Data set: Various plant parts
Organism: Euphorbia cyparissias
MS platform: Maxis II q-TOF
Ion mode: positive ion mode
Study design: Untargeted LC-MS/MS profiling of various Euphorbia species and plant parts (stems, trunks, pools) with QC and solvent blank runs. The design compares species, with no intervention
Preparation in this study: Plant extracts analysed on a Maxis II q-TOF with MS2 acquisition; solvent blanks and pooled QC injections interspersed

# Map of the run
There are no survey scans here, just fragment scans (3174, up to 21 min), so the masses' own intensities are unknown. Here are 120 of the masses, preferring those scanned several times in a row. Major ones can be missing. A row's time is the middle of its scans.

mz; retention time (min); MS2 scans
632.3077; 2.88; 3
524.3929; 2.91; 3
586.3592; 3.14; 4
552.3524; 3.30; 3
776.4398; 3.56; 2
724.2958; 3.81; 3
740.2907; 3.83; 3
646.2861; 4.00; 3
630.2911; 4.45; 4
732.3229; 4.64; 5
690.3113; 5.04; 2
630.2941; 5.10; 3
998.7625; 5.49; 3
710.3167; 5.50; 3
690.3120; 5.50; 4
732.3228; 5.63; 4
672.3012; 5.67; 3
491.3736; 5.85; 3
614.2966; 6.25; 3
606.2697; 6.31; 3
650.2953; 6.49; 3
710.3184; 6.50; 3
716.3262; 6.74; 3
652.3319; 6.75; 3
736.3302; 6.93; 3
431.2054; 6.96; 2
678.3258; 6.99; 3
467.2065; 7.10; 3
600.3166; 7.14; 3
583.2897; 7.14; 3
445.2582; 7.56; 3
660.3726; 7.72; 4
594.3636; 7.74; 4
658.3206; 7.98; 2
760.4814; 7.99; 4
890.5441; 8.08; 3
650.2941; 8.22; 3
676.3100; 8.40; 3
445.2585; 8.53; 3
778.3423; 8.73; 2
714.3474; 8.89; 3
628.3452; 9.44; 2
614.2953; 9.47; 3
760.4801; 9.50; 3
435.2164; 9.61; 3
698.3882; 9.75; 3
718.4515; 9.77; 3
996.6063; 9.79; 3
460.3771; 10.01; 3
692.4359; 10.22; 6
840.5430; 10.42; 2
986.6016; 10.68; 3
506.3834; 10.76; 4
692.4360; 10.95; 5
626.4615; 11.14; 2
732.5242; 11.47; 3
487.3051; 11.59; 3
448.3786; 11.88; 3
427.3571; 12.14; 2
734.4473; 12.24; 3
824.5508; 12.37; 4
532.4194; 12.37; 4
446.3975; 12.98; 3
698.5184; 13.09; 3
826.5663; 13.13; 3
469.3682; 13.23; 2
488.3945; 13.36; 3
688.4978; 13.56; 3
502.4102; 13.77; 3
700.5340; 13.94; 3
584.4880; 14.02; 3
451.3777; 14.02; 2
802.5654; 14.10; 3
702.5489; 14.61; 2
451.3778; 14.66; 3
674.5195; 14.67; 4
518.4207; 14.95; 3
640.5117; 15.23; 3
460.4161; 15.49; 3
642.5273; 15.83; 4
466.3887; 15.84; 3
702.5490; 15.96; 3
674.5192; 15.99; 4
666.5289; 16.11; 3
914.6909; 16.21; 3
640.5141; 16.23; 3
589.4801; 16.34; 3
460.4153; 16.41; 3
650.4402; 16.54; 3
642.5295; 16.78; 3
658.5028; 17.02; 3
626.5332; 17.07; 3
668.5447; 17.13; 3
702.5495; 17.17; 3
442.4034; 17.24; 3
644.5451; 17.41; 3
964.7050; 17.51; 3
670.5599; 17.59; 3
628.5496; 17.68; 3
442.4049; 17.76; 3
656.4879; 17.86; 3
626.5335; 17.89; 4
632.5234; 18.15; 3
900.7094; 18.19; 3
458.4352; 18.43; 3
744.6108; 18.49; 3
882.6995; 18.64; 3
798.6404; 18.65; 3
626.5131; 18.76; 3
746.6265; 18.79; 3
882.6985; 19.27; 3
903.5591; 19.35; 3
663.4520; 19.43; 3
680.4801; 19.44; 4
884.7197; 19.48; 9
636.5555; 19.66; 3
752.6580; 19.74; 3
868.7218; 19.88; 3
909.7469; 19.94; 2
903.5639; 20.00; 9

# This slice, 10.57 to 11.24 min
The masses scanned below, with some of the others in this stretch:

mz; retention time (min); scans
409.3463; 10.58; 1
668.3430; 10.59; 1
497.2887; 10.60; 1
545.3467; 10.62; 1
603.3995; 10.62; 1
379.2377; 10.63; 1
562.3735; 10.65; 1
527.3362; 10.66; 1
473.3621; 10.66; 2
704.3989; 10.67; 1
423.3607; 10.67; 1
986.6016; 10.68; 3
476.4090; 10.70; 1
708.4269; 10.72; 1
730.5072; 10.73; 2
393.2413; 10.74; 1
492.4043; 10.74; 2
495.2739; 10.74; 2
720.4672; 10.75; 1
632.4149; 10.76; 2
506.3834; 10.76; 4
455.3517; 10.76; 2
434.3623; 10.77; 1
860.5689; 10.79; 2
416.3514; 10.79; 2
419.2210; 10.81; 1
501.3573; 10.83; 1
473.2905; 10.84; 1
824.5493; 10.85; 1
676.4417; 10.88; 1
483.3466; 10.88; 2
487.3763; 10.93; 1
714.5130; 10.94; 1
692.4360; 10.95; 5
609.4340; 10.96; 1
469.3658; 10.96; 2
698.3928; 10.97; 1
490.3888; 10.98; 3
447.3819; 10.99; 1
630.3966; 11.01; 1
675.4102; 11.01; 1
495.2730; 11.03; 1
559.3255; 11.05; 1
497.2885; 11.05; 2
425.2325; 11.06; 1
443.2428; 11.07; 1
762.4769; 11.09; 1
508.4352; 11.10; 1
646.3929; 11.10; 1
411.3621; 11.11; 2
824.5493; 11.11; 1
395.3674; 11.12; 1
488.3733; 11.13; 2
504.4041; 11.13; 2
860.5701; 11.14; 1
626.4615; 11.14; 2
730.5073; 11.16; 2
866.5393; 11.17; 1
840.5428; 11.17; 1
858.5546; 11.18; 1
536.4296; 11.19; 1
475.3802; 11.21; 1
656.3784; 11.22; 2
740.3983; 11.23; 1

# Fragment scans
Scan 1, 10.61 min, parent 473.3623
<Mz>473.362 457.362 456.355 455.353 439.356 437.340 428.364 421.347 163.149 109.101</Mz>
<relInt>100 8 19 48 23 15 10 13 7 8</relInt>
Composition C30H49O4+; not identified further. This scan alone may not settle the call. Confidence 0.92.

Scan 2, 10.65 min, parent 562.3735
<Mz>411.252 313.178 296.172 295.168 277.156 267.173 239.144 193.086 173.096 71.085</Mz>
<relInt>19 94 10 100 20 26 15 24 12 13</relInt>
Assigned product ions: 313.178 C20H25O3+, 295.168 C20H23O2+. C32H52NO7+; most likely C32H48O7 as [M+NH4]+. No structure assigned. Confidence 0.95. Likely class: Prenol lipids.

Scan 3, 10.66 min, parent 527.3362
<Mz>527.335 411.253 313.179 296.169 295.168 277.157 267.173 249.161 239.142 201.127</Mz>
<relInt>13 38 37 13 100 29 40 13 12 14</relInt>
Appears at about the same time as scan 2, and together they fit one molecule, C32H48O7, as [M+NH4]+ there and [M+H-H2O]+ here. The ion is then C32H47O6+.

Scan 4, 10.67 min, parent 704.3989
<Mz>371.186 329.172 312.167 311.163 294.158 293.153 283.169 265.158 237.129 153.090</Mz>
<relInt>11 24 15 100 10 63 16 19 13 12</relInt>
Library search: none. Ranked ion formulas (unconfirmed): C38H58NO11+, score 0.14.

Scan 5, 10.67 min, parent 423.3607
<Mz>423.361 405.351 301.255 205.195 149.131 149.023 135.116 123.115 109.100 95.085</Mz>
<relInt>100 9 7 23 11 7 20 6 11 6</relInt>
Ion formula probably C30H47O+. Confidence 0.87.

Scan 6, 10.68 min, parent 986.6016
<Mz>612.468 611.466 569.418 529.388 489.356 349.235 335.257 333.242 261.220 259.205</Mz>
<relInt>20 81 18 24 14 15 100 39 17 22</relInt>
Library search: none. No formula scored well.

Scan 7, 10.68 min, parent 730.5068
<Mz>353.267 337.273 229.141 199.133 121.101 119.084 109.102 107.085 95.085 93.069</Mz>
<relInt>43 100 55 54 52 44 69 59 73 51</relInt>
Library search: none. No formula scored well. Fragments with one fitting formula: 109.102 C8H13+.

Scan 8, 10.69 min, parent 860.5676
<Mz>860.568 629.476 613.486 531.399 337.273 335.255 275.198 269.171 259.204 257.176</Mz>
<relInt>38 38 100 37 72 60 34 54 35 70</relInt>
Assigned ions: 337.273 C21H37O3+, 335.255 C21H35O3+, 259.204 C18H27O+, 257.176 C14H25O4+. Ion formula probably C45H83NO12P+. Confidence 0.57.

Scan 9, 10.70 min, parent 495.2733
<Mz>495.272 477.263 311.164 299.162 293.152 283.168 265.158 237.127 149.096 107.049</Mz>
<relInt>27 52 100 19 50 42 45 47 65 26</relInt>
Composition C30H39O6+; not identified further. Confidence 0.96. Likely class: Prenol lipids.

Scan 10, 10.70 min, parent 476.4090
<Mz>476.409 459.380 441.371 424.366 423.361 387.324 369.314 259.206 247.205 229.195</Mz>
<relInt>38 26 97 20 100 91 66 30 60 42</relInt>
C30H54NO3+; most likely C30H50O3 as [M+NH4]+. No structure assigned. Confidence 0.93.

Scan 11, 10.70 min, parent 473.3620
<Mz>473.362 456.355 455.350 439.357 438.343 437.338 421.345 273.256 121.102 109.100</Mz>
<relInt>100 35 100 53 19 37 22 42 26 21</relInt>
C30H49O4+; most likely C30H48O4 as [M+H]+. No structure assigned. This scan alone may not settle the call. Confidence 0.72.
Possible structures for C30H48O4 [M+H]+ (probability):
- Wilfolic acid C, CC1C(=O)C(O)CC2C1(C)CCC1C2(C)CCC2(C)C3CC(C)(C(=O)O)CCC3(C)CCC12C (0.16)
- other (0.84)

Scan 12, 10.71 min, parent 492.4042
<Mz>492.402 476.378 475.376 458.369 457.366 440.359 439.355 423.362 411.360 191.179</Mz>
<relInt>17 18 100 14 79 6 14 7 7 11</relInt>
C30H54NO4+; most likely C30H50O4 as [M+NH4]+. No structure assigned. Confidence 0.97.

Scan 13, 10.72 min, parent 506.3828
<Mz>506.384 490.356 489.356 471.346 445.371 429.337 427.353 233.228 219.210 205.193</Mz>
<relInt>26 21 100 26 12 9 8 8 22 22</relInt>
Fragments: 489.356 C30H49O5+, 471.346 C30H47O4+, 219.210 C16H27+, 205.193 C15H25+. Composition C30H52NO5+; not identified further. Confidence 1.00.

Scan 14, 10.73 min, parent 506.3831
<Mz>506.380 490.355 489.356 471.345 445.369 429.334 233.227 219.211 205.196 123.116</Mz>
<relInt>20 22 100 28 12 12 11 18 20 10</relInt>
Fragments: 490.355 C29H48NO5+, 489.356 C30H49O5+, 471.345 C30H47O4+. Composition C30H52NO5+; not identified further. Confidence 1.00.

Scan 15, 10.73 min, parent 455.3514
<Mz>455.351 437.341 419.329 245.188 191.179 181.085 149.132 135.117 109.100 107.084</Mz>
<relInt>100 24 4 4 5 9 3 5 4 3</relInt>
Composition C30H47O3+; not identified further. Confidence 0.98.
Possible structures for C30H46O3 [M+H]+ (probability):
- Elemonic acid, CC(C)=CCCC(C(=O)O)C1CCC2(C)C3=C(CCC12C)C1(C)CCC(=O)C(C)(C)C1CC3 (0.06)
- Anwuweizonic acid, CC(=CCCC(C)C1CCC2(C)C3=C(CCC12C)C1(C)CCC(=O)C(C)(C)C1CC3)C(=O)O (0.06)
- other (0.88)

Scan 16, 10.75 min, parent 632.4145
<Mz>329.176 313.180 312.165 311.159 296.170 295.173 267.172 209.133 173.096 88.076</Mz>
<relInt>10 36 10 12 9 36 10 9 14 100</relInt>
Ion formula probably C36H58NO8+. Confidence 0.54.

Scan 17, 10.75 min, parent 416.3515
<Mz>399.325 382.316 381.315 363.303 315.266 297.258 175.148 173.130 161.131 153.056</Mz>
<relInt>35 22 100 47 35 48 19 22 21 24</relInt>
Composition C27H46NO2+; not identified further. This scan alone may not settle the call. Confidence 0.98.

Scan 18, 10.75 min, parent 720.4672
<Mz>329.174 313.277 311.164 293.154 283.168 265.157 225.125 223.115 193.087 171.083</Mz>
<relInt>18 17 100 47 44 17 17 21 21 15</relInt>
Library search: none. Ranked ion formulas (unconfirmed): C40H66NO10+, score 0.27.

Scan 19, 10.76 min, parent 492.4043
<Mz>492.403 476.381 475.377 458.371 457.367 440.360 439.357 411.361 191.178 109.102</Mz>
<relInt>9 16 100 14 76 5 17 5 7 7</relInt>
Composition C30H54NO4+; not identified further. Confidence 1.00.

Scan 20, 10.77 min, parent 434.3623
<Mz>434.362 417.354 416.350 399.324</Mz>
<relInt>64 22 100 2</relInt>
Ion formula probably C27H48NO3+. Confidence 0.80.

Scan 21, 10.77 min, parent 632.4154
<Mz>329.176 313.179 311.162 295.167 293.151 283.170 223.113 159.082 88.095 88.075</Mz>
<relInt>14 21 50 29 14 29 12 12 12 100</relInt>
Peaks explained: 329.176 C20H25O4+, 313.179 C20H25O3+, 311.162 C20H23O3+, 295.167 C20H23O2+, 283.170 C19H23O2+, 88.075 C4H10NO+. Ion formula probably C36H58NO8+. Confidence 0.57.

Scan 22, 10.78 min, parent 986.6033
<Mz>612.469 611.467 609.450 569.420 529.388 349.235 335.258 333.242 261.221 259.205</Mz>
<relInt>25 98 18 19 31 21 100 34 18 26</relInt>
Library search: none. No formula scored well.

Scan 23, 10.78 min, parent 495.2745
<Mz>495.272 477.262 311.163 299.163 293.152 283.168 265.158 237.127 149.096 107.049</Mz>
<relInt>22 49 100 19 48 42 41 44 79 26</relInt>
Composition C30H39O6+; not identified further. Confidence 0.96. Likely class: Prenol lipids.

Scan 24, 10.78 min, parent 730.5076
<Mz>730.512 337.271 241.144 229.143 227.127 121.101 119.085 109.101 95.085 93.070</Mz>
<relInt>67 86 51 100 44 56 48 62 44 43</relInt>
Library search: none. Ranked ion formulas (unconfirmed): C39H72NO11+, score 0.14; C46H68NO6+, score 0.08.

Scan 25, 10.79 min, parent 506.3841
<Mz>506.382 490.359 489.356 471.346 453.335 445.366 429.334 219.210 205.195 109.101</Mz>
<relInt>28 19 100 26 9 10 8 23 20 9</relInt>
C30H52NO5+; most likely C30H48O5 as [M+NH4]+. No structure assigned. Confidence 0.98.

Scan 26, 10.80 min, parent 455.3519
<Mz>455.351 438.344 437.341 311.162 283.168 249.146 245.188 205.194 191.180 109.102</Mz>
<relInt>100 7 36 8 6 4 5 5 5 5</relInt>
Composition C30H47O3+; not identified further. Confidence 0.98.

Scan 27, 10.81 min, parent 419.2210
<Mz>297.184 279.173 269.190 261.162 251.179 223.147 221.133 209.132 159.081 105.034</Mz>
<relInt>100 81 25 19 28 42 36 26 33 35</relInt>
Fragment formulas: 297.184 C20H25O2+, 279.173 C20H23O+, 223.147 C17H19+, 221.133 C17H17+. C27H31O4+; most likely C27H30O4 as [M+H]+. No structure assigned. Confidence 0.80.

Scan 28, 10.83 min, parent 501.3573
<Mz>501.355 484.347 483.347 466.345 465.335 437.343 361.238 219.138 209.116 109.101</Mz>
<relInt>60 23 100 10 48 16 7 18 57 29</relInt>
Composition C31H49O5+; not identified further. Confidence 1.00.

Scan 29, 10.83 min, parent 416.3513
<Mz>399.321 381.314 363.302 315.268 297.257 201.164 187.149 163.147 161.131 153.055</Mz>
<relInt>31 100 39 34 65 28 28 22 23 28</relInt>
Assigned ions: 399.321 C27H43O2+, 381.314 C27H41O+, 363.302 C27H39+, 315.268 C22H35O+, 297.257 C22H33+, 187.149 C14H19+. C27H46NO2+; most likely C27H42O2 as [M+NH4]+. No structure assigned. Confidence 0.94.

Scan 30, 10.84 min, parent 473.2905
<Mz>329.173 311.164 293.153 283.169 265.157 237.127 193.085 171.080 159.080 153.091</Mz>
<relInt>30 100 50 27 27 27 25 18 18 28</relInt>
Ion formula probably C28H41O6+. Confidence 0.86.
Possible structures (probability):
- C=C1C(=O)C23C(OC(=O)CCCCCCC)C1CCC2C12COC3(O)C(O)C1C(C)(C)CCC2O as [M+H-H2O]+ (0.15)
- C=C1C(=O)C23C(OC(=O)CCCCCCC)C1CCC2C12C=CCC(C)(C)C1C(O)C3(O)OC2 as [M+H]+ (0.05)
- other (0.80)

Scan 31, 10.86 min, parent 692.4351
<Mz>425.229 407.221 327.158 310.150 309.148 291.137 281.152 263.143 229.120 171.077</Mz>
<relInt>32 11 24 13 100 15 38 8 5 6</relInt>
Composition C38H62NO10+; not identified further. Confidence 0.98. Likely class: Prenol lipids.

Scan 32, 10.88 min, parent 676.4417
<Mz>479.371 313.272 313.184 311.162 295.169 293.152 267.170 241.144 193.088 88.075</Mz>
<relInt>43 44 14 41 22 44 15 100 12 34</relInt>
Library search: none. Ranked ion formulas (unconfirmed): C38H62NO9+, score 0.19. Fragments with one fitting formula: 88.075 C4H10NO+.

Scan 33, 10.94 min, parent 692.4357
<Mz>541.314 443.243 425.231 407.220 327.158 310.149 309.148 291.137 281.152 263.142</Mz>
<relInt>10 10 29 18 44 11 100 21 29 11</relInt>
C38H62NO10+; most likely C38H58O10 as [M+NH4]+. No structure assigned. Confidence 0.98.

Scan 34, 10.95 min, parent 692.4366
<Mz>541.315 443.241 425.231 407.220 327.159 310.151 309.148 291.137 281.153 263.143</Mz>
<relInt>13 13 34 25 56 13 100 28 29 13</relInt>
Peaks explained: 327.159 C20H23O4+, 309.148 C20H21O3+, 291.137 C20H19O2+, 281.153 C19H21O2+. C38H62NO10+; most likely C38H58O10 as [M+NH4]+. No structure assigned. Confidence 0.98. Likely class: Prenol lipids.

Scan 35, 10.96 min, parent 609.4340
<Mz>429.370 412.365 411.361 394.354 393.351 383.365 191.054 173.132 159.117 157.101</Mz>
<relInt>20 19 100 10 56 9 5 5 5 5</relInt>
Peaks explained: 429.370 C29H49O2+, 411.361 C29H47O+. C35H61O8+; most likely C35H60O8 as [M+H]+. No structure assigned. Confidence 0.93.

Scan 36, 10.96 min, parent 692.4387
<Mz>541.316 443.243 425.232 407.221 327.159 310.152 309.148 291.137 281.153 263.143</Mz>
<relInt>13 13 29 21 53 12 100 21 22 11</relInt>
Assigned product ions: 425.232 C19H37O10+, 327.159 C20H23O4+, 309.148 C20H21O3+. C38H62NO10+; most likely C38H58O10 as [M+NH4]+. No structure assigned. Confidence 0.98. Likely class: Prenol lipids.

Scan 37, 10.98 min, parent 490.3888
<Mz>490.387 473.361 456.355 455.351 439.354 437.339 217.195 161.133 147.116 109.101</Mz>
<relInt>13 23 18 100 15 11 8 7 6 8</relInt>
Fragment formulas: 473.361 C30H49O4+, 455.351 C30H47O3+, 437.339 C30H45O2+, 217.195 C16H25+, 161.133 C12H17+, 109.101 C8H13+. Composition C30H52NO4+; not identified further. Confidence 0.99.

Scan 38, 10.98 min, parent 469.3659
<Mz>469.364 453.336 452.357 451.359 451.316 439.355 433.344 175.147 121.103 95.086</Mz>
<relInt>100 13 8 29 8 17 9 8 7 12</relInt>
Composition C29H50NaO3+; not identified further. This ion alone may not settle the call. Confidence 0.96.

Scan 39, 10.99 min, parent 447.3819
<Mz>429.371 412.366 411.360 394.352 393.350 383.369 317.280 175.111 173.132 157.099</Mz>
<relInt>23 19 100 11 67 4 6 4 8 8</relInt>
Peaks explained: 429.371 C29H49O2+, 411.360 C29H47O+, 393.350 C29H45+. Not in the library, but it fragments like cholestan-6-oxo-3,5-diol (LMST01010126) (CC(C)CCCC(C)C1CCC2C3CC(=O)C4(O)CC(O)CCC4(C)C3CCC12C) offset by +28.0313 = +C2H4. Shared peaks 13, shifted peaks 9. That gives C29H50O3 ([M+H]+). The link is tentative.

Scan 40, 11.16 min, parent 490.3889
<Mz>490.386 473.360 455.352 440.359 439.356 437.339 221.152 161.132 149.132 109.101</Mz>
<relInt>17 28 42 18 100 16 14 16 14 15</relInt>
Assigned product ions: 473.360 C30H49O4+, 455.352 C30H47O3+, 437.339 C30H45O2+, 161.132 C12H17+. Composition C30H52NO4+; not identified further. Confidence 1.00.

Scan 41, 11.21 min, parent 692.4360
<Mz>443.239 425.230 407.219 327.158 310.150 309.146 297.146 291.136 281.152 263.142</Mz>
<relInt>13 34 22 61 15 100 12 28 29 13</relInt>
C38H62NO10+; most likely C38H58O10 as [M+NH4]+. No structure assigned. Confidence 0.98.

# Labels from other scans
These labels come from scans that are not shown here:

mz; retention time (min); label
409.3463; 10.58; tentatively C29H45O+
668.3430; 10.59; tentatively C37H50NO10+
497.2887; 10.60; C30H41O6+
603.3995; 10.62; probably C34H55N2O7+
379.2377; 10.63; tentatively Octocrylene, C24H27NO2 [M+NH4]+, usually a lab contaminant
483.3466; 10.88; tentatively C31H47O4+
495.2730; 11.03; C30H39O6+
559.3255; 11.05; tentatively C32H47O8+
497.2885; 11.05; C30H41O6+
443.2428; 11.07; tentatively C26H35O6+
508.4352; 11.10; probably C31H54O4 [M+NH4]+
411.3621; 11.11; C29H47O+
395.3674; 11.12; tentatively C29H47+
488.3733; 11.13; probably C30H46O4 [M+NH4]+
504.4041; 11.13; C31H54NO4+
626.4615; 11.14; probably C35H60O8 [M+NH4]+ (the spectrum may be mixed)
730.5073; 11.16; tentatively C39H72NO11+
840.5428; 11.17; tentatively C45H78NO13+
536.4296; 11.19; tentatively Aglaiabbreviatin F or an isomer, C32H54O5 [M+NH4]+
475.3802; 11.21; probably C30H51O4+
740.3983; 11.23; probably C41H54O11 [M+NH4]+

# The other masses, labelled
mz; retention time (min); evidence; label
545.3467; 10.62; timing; probably [M+H]+ of the molecule that gives 562.3735 (C32H48O7)
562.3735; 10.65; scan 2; probably C32H48O7 [M+NH4]+
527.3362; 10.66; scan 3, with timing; probably [M+H-H2O]+ of the molecule that gives 562.3735 (C32H48O7)
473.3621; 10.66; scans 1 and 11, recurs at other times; probably C30H48O4 [M+H]+ (perhaps background, or a peak's tail)
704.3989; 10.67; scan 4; unassigned
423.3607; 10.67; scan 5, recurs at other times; tentatively C30H47O+ (perhaps background, or a peak's tail)
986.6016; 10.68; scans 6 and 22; unassigned
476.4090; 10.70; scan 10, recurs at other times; probably C30H50O3 [M+NH4]+ (perhaps background, or a peak's tail)
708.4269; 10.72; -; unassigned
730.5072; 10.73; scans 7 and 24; unassigned
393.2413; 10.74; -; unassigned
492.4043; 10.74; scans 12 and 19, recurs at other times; probably C30H50O4 [M+NH4]+ (perhaps background, or a peak's tail)
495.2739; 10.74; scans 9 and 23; C30H39O6+
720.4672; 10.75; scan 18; unassigned
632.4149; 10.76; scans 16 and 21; tentatively C36H58NO8+
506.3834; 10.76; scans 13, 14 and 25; probably C30H48O5 [M+NH4]+
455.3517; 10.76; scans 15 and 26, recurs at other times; C30H47O3+ (perhaps background, or a peak's tail)
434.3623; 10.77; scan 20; tentatively C27H48NO3+
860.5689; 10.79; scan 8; tentatively C45H83NO12P+
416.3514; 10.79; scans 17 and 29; probably C27H42O2 [M+NH4]+
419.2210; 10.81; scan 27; probably C27H30O4 [M+H]+
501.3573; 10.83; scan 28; C31H49O5+
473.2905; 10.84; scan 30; tentatively C28H41O6+
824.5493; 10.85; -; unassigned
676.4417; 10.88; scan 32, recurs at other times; unassigned (perhaps background, or a peak's tail)
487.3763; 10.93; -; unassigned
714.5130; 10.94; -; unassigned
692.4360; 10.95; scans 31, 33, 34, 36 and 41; probably C38H58O10 [M+NH4]+
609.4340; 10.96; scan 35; probably C35H60O8 [M+H]+
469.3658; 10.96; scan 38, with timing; probably [M+Na]+ of the molecule that gives 447.3819 (C29H50O3)
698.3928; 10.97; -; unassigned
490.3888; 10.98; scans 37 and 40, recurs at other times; C30H52NO4+ (perhaps background, or a peak's tail)
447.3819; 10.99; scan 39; probably C29H50O3 [M+H]+
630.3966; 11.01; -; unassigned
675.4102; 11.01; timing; probably [M+H]+ of the molecule that gives 692.4360 (C38H58O10)
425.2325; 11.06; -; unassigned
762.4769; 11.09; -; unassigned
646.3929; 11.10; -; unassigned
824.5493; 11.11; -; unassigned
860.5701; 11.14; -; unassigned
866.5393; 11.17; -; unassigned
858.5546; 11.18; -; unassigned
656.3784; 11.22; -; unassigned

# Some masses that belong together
- At 10.65 min, 3 masses probably come from one molecule, C32H48O7: 562.3735 [M+NH4]+, 545.3467 [M+H]+ and 527.3362 [M+H-H2O]+.
- At 10.95 min, 2 masses probably come from one molecule, C38H58O10: 692.4360 [M+NH4]+ and 675.4102 [M+H]+.
- At 10.99 min, 2 masses probably come from one molecule, C29H50O3: 447.3819 [M+H]+ and 469.3658 [M+Na]+.